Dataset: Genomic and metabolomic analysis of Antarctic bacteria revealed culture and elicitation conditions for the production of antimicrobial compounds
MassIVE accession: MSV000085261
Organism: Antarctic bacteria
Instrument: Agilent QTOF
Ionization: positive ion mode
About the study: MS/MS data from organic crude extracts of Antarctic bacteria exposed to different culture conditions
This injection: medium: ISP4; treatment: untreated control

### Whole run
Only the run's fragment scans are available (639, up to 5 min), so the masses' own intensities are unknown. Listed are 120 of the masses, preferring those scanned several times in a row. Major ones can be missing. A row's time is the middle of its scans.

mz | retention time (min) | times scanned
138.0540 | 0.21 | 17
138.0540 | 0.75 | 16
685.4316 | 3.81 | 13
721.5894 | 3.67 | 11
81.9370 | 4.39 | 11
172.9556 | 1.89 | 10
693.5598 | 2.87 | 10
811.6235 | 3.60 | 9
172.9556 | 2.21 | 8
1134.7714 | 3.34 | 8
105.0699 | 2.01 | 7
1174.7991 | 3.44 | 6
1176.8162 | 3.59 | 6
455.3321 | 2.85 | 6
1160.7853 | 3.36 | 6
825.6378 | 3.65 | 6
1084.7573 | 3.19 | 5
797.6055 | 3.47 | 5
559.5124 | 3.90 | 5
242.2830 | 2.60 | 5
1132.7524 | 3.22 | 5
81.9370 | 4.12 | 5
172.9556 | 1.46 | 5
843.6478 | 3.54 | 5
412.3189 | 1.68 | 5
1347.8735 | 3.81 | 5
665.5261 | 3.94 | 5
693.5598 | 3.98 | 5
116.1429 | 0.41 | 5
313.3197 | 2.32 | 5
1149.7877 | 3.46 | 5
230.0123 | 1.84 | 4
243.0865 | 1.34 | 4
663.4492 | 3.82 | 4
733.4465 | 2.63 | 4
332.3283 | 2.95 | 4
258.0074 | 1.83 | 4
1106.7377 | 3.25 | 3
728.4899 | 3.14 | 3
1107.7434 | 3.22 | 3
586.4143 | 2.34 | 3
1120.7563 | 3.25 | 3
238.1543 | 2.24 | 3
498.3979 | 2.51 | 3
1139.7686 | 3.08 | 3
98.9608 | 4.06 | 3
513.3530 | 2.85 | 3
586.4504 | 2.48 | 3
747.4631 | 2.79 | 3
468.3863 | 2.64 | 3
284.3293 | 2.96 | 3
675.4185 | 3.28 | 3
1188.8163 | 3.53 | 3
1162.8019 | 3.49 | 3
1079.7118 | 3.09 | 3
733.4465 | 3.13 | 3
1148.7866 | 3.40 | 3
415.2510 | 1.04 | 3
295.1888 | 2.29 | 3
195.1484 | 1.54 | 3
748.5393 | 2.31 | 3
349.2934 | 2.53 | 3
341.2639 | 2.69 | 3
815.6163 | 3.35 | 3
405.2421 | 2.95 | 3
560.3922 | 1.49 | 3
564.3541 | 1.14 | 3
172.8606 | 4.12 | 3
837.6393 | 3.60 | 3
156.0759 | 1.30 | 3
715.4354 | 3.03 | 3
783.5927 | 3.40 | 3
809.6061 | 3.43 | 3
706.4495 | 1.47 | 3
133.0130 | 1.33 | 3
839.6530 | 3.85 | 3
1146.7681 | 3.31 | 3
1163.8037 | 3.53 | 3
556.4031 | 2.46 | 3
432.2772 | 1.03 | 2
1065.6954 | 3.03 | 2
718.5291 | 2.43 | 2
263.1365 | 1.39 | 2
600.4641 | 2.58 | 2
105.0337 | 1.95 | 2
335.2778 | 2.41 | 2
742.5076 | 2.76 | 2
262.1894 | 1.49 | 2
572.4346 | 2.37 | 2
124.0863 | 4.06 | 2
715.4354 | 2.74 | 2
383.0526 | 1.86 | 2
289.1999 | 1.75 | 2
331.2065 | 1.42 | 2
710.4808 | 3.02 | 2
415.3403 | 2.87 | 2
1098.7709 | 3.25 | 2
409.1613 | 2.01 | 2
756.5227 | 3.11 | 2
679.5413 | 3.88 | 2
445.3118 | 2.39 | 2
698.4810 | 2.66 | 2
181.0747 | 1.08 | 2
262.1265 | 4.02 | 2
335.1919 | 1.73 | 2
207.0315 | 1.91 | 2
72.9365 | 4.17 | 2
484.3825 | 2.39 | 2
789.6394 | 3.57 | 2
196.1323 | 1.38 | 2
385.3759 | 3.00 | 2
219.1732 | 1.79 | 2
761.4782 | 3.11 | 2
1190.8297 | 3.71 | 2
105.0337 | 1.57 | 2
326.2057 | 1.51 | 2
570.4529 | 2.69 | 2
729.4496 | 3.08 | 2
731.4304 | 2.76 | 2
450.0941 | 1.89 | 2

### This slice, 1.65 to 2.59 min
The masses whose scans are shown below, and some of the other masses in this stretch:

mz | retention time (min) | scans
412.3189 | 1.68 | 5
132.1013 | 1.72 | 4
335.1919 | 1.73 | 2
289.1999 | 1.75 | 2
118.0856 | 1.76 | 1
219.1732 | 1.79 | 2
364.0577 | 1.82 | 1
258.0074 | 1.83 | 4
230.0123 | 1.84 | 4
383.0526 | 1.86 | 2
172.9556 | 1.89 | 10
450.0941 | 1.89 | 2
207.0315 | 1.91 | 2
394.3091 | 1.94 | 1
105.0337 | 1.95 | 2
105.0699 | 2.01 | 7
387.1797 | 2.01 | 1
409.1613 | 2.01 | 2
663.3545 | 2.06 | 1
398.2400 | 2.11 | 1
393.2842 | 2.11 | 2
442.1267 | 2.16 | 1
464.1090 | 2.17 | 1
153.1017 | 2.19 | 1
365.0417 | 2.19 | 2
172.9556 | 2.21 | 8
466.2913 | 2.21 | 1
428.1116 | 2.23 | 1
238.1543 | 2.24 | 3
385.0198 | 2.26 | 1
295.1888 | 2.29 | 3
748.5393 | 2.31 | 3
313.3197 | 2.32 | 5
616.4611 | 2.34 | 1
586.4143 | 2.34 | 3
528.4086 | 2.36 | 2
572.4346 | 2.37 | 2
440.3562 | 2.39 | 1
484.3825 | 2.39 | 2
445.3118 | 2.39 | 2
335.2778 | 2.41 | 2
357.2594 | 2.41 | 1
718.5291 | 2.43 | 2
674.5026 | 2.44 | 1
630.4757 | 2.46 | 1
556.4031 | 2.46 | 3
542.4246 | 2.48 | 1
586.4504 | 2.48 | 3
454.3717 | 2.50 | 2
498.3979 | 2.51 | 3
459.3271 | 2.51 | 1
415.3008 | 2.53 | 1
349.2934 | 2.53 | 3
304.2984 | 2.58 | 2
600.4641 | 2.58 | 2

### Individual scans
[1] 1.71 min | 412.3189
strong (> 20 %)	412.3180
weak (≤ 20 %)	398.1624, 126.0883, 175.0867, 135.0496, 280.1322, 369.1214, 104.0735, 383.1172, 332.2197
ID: Best ion formula, uncertain: C27H42NO2+. This scan alone may not settle the call.

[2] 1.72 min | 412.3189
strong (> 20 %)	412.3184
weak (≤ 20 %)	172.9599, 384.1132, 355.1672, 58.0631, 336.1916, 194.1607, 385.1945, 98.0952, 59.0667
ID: Composition C27H42NO2+; not identified further. This scan alone may not settle the call.

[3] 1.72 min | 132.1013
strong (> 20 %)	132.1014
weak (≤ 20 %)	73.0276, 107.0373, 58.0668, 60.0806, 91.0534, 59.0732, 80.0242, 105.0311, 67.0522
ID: Likely formula C6H13NO2 ([M+H]+, ion C6H14NO2+). Estimated probability 0.82.
Peak formulas, by exact mass:
- m/z 132.1014 C6H14NO2+ precursor
- m/z 73.0276 C3H5O2+ (C3H9N lost)
- m/z 60.0806 C3H10N+ (C3H4O2 lost)

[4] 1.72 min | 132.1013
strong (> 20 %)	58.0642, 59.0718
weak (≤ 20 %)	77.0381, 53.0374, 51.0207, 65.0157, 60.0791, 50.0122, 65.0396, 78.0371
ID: Composition C6H14NO2+; not identified further. This scan alone may not settle the call. Estimated probability 0.98.
Candidates, with the chance of each:
- Alanine betaine, CC(C(=O)[O-])[N+](C)(C)C as [M+H]+ 30%
- (2-methoxy-2-oxoethyl)-trimethylazanium, COC(=O)C[N+](C)(C)C as [M]+ 6%
- Beta-alanine betaine, C[N+](C)(C)CCC(=O)[O-] as [M+H]+ 4%
- (3-hydroxy-2-oxopropyl)-trimethylazanium, C[N+](C)(C)CC(=O)CO as [M]+ 3%
- other 57%
Peak formulas, by exact mass:
- m/z 65.0396 C5H5+
- m/z 60.0791 C3H10N+ (C3H4O2 lost)
- m/z 58.0642 C3H8N+ (C3H6O2 lost)
- m/z 53.0374 C4H5+

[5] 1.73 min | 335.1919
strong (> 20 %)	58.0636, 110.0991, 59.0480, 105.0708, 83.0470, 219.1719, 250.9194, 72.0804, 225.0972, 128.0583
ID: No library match. No formula scored well. By mass alone: 72.0804 C4H10N+, 59.0480 C3H7O+, 58.0636 C3H8N+.

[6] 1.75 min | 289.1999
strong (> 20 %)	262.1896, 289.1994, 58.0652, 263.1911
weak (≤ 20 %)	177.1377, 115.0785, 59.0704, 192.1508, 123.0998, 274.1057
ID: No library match. No formula scored well. Mass differences fit HCN to 262.1896. By mass alone: 58.0652 C3H8N+.

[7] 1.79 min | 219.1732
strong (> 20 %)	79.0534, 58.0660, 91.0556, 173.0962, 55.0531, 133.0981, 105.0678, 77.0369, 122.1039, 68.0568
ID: Composition C15H23O+; not identified further. Much of the strong signal is not assigned to this ion.

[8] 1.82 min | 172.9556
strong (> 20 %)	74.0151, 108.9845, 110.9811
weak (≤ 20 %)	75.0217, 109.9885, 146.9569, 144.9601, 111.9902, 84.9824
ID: Best ion formula, uncertain: C7H3Cl2O+. Estimated probability 0.60.
Candidates for C7H4Cl2O2 [M+H-H2O]+, with the chance of each:
- 2,6-dichlorobenzoic acid, O=C(O)c1c(Cl)cccc1Cl 27%
- other 73%
Peak formulas, by exact mass:
- m/z 144.9601 C6H3Cl2+ (CO lost)

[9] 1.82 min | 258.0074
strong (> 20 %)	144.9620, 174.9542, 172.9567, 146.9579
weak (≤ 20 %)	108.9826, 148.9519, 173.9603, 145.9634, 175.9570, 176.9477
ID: Composition C11H10Cl2NO2+; not identified further.

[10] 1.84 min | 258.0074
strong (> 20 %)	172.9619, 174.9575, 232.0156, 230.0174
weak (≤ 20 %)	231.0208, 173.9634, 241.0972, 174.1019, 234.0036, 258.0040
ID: Composition C11H10Cl2NO2+; not identified further. This scan alone may not settle the call. Much of the strong signal is not assigned to this ion.

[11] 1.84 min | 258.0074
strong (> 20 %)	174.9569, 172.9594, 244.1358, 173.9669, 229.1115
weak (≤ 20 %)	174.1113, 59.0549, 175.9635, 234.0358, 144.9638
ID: Composition C11H10Cl2NO2+; not identified further. This scan alone may not settle the call. Much of the strong signal is not assigned to this ion.

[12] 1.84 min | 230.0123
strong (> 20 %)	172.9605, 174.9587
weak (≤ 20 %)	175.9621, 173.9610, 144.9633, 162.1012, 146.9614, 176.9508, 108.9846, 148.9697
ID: Best ion formula, uncertain: C10H10Cl2NO+. This scan alone may not settle the call. Much of the strong signal is not assigned to this ion.

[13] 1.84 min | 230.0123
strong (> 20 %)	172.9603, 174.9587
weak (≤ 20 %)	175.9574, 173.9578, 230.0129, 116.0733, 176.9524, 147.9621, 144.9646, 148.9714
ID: Best ion formula, uncertain: C10H10Cl2NO+. This scan alone may not settle the call. Much of the strong signal is not assigned to this ion.

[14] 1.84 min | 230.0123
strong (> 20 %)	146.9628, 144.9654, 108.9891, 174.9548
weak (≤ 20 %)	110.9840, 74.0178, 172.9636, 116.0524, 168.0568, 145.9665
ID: Best ion formula, uncertain: C10H10Cl2NO+. This scan alone may not settle the call. Much of the strong signal is not assigned to this ion.

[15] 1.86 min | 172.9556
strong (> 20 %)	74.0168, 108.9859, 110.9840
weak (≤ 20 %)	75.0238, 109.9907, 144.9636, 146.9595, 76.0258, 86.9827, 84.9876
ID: Best ion formula, uncertain: C7H3Cl2O+. Possibly formed in the source. Much of the strong signal is not assigned to this ion.

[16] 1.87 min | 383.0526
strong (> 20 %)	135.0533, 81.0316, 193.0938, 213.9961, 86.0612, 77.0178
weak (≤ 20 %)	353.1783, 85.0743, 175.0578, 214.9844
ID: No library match. Formula candidates: C15H15N2O8S+, score 0.10. By mass alone: 86.0612 C4H8NO+, 85.0743 C4H9N2+.

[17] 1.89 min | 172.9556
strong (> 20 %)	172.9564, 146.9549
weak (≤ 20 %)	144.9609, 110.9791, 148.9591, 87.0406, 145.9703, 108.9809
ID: Best ion formula, uncertain: C7H3Cl2O+. Possibly formed in the source.

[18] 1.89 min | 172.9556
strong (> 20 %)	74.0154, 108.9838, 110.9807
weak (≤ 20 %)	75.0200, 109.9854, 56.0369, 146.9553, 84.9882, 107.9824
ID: Best ion formula, uncertain: C7H3Cl2O+. Possibly formed in the source. Estimated probability 0.81.

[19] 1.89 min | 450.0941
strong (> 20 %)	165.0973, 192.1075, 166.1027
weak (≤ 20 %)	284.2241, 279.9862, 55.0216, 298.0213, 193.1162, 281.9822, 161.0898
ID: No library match. No formula scored well.

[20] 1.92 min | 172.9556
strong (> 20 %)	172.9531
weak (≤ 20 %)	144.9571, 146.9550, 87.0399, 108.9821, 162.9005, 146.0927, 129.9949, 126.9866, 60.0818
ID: Best ion formula, uncertain: C7H3Cl2O+. Possibly formed in the source.

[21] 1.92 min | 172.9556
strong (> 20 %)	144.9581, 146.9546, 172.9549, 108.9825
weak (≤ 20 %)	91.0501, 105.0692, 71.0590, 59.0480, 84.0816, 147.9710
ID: Best ion formula, uncertain: C7H3Cl2O+. Possibly formed in the source.

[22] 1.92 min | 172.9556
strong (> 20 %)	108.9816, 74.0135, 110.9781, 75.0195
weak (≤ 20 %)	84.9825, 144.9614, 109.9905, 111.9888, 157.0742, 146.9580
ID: Best ion formula, uncertain: C7H3Cl2O+. Possibly formed in the source. Much of the strong signal is not assigned to this ion.

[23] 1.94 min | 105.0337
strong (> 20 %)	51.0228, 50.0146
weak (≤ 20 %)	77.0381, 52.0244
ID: Best ion formula, uncertain: C7H5O+. Estimated probability 0.85.
Candidates for C7H4O [M+H]+, with the chance of each:
- bicyclo[4.1.0]hepta-1,3,5-trien-7-one, O=c1c2ccccc12 15%
- C#CC=CC#CC=O (in silico) 6%
- bicyclo[2.2.0]hexa-1(4),2,5-triene-2-carbaldehyde, O=Cc1cc2ccc1=2 3%
- other 76%
Peak formulas, by exact mass:
- m/z 77.0381 C6H5+ (CO lost)
- m/z 51.0228 C4H3+ (C3H2O lost)

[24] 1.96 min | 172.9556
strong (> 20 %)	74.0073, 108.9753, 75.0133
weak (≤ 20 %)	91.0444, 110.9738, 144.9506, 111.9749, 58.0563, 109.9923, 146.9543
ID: Best ion formula, uncertain: C7H3Cl2O+. This scan alone may not settle the call. Much of the strong signal is not assigned to this ion.

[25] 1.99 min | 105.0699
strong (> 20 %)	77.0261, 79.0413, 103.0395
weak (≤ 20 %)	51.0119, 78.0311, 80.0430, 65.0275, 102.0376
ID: Composition C8H9+; not identified further. This scan alone may not settle the call. Much of the strong signal is not assigned to this ion.

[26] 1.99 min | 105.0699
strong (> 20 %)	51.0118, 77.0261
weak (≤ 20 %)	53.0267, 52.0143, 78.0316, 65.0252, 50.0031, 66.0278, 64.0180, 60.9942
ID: Best ion formula, uncertain: C8H9+. Much of the strong signal is not assigned to this ion.

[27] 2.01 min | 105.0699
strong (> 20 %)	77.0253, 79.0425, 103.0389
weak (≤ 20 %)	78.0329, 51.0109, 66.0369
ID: Composition C8H9+; not identified further. This scan alone may not settle the call.

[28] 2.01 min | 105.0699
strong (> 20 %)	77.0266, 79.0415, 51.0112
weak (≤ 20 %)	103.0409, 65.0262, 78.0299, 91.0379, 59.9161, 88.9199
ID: Composition C8H9+; not identified further. This scan alone may not settle the call. Much of the strong signal is not assigned to this ion.

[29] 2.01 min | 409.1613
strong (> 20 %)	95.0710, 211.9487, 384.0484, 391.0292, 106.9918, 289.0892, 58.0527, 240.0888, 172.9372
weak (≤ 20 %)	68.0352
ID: Best ion formula, uncertain: C22H26NaO6+. This scan alone may not settle the call.

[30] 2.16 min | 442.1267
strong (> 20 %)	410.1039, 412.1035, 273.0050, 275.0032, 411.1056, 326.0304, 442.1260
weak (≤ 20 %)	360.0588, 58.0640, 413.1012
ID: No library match. No formula scored well. Mass differences fit CH4O to 410.1039. By mass alone: 58.0640 C3H8N+.

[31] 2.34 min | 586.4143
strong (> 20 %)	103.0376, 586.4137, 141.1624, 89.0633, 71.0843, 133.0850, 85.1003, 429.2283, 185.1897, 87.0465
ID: Tentatively CCCCCCCCCCOCCOCCOCCOCCOCCOCCOCCOCCOCC(=O)O or a related isomer (C28H56O11, [M+NH4]+). Estimated probability 0.64. Class: Carboxylic acids and derivatives. This scan alone may not settle the call.
Peak formulas, by exact mass:
- m/z 586.4137 C28H60NO11+ precursor
- m/z 429.2283 C18H37O11+
- m/z 185.1897 C12H25O+
- m/z 141.1624 C10H21+
- m/z 133.0850 C6H13O3+
- m/z 103.0376 C4H7O3+
- m/z 85.1003 C6H13+
- m/z 71.0843 C5H11+

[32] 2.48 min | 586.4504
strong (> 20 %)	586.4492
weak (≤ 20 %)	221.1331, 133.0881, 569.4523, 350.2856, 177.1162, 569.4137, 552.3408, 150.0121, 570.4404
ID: Best ion formula, uncertain: C29H64NO10+.

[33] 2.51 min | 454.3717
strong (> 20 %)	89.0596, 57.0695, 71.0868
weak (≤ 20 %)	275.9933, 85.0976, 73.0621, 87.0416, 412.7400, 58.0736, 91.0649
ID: Tentatively CCCCCCCCCCCOCCOCCOCCOCCOCCOCCO or a related isomer (C23H48O7, [M+NH4]+). Estimated probability 0.53. Class: Organooxygen compounds.
Peak formulas, by exact mass:
- m/z 89.0596 C4H9O2+
- m/z 71.0868 C5H11+
- m/z 57.0695 C4H9+

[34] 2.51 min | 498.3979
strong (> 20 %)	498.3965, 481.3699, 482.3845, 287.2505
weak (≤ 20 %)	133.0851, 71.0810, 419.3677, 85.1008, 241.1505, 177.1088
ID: Best ion formula, uncertain: C25H56NO8+. This scan alone may not settle the call.

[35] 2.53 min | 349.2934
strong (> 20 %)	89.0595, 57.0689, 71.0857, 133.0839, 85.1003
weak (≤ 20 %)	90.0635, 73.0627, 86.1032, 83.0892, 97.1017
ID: Likely 2-[2-[2-(2-undecoxyethoxy)ethoxy]ethoxy]ethanol, CCCCCCCCCCCOCCOCCOCCOCCO or a close isomer (C19H40O5, [M+H]+). Estimated probability 0.71. Class: Organooxygen compounds.
Peak formulas, by exact mass:
- m/z 85.1003 C6H13+
- m/z 71.0857 C5H11+
- m/z 57.0689 C4H9+

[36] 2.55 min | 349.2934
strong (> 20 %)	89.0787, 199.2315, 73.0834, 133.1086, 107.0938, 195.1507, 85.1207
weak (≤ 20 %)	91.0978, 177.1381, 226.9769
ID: Composition C19H41O5+; not identified further. This scan alone may not settle the call. Much of the strong signal is not assigned to this ion.

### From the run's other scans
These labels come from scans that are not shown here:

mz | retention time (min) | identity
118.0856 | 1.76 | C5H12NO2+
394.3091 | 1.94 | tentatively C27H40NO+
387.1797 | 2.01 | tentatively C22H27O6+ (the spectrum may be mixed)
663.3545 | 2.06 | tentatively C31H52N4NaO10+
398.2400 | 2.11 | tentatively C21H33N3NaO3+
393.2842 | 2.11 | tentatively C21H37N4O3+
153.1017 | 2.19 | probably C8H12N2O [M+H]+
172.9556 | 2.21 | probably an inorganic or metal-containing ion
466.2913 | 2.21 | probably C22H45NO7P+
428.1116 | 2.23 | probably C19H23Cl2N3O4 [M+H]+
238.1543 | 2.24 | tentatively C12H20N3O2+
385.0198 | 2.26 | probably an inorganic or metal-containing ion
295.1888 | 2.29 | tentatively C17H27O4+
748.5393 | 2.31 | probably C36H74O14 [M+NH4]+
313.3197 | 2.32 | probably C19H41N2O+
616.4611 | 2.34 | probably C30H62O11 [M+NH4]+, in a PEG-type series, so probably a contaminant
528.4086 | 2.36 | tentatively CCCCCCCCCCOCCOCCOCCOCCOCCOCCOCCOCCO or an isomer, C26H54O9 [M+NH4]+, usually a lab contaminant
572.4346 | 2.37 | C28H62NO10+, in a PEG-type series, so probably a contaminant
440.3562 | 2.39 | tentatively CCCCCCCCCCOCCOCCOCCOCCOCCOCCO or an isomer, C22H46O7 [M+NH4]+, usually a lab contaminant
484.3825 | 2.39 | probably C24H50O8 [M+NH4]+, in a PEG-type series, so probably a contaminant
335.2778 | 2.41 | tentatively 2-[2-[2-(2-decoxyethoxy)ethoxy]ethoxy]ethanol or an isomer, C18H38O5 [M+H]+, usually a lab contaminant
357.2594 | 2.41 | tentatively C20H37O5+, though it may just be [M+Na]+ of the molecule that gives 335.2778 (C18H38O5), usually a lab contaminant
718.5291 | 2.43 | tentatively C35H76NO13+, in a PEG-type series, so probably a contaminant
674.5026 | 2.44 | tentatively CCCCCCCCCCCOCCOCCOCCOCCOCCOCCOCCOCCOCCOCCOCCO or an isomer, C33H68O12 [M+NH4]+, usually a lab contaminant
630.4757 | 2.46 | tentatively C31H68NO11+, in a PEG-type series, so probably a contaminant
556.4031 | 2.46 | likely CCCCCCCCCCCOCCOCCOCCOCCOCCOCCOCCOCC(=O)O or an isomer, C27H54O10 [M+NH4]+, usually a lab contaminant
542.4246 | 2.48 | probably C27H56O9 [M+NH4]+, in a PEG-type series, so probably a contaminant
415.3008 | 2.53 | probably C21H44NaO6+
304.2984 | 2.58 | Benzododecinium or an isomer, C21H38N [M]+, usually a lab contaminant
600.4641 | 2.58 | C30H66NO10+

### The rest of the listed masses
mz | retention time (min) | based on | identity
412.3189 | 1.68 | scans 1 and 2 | tentatively C27H42NO2+
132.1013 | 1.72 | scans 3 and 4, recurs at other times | probably C6H13NO2 [M+H]+ (perhaps background, or a peak's tail)
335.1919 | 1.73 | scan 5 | unknown
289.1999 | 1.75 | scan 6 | unknown
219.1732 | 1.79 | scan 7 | probably C15H23O+ (the spectrum may be mixed)
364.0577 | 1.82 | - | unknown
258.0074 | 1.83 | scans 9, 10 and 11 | probably C11H10Cl2NO2+
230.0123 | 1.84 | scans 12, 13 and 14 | tentatively C10H10Cl2NO+ (the spectrum may be mixed)
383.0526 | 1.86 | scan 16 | unknown
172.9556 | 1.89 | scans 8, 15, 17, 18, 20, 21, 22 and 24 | tentatively C7H3Cl2O+
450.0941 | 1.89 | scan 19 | unknown
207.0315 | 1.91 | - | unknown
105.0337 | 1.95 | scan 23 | tentatively C7H5O+
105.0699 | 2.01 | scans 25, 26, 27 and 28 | probably C8H9+ (the spectrum may be mixed)
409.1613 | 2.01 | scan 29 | tentatively C22H26NaO6+
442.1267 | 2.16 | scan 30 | unknown
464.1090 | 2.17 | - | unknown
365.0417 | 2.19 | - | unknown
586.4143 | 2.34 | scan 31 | tentatively CCCCCCCCCCOCCOCCOCCOCCOCCOCCOCCOCCOCC(=O)O or an isomer, C28H56O11 [M+NH4]+, usually a lab contaminant
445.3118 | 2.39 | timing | probably [M+Na]+ of the molecule that gives 440.3562 (tentatively CCCCCCCCCCOCCOCCOCCOCCOCCOCCO or an isomer), usually a lab contaminant
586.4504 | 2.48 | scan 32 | tentatively C29H64NO10+, in a PEG-type series, so probably a contaminant
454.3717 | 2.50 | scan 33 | tentatively CCCCCCCCCCCOCCOCCOCCOCCOCCOCCO or an isomer, C23H48O7 [M+NH4]+, usually a lab contaminant
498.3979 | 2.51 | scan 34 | tentatively C25H56NO8+, in a PEG-type series, so probably a contaminant
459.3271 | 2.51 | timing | probably [M+Na]+ of the molecule that gives 454.3717 (tentatively CCCCCCCCCCCOCCOCCOCCOCCOCCOCCO or an isomer), usually a lab contaminant
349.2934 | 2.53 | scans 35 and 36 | likely 2-[2-[2-(2-undecoxyethoxy)ethoxy]ethoxy]ethanol or an isomer, C19H40O5 [M+H]+, usually a lab contaminant

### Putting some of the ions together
- At 2.39 min, 2 masses probably come from one molecule, tentatively CCCCCCCCCCOCCOCCOCCOCCOCCOCCO or an isomer (C22H46O7), usually a lab contaminant: 440.3562 [M+NH4]+ and 445.3118 [M+Na]+.
- At 2.50 min, 2 masses probably come from one molecule, tentatively CCCCCCCCCCCOCCOCCOCCOCCOCCOCCO or an isomer (C23H48O7), usually a lab contaminant: 454.3717 [M+NH4]+ and 459.3271 [M+Na]+.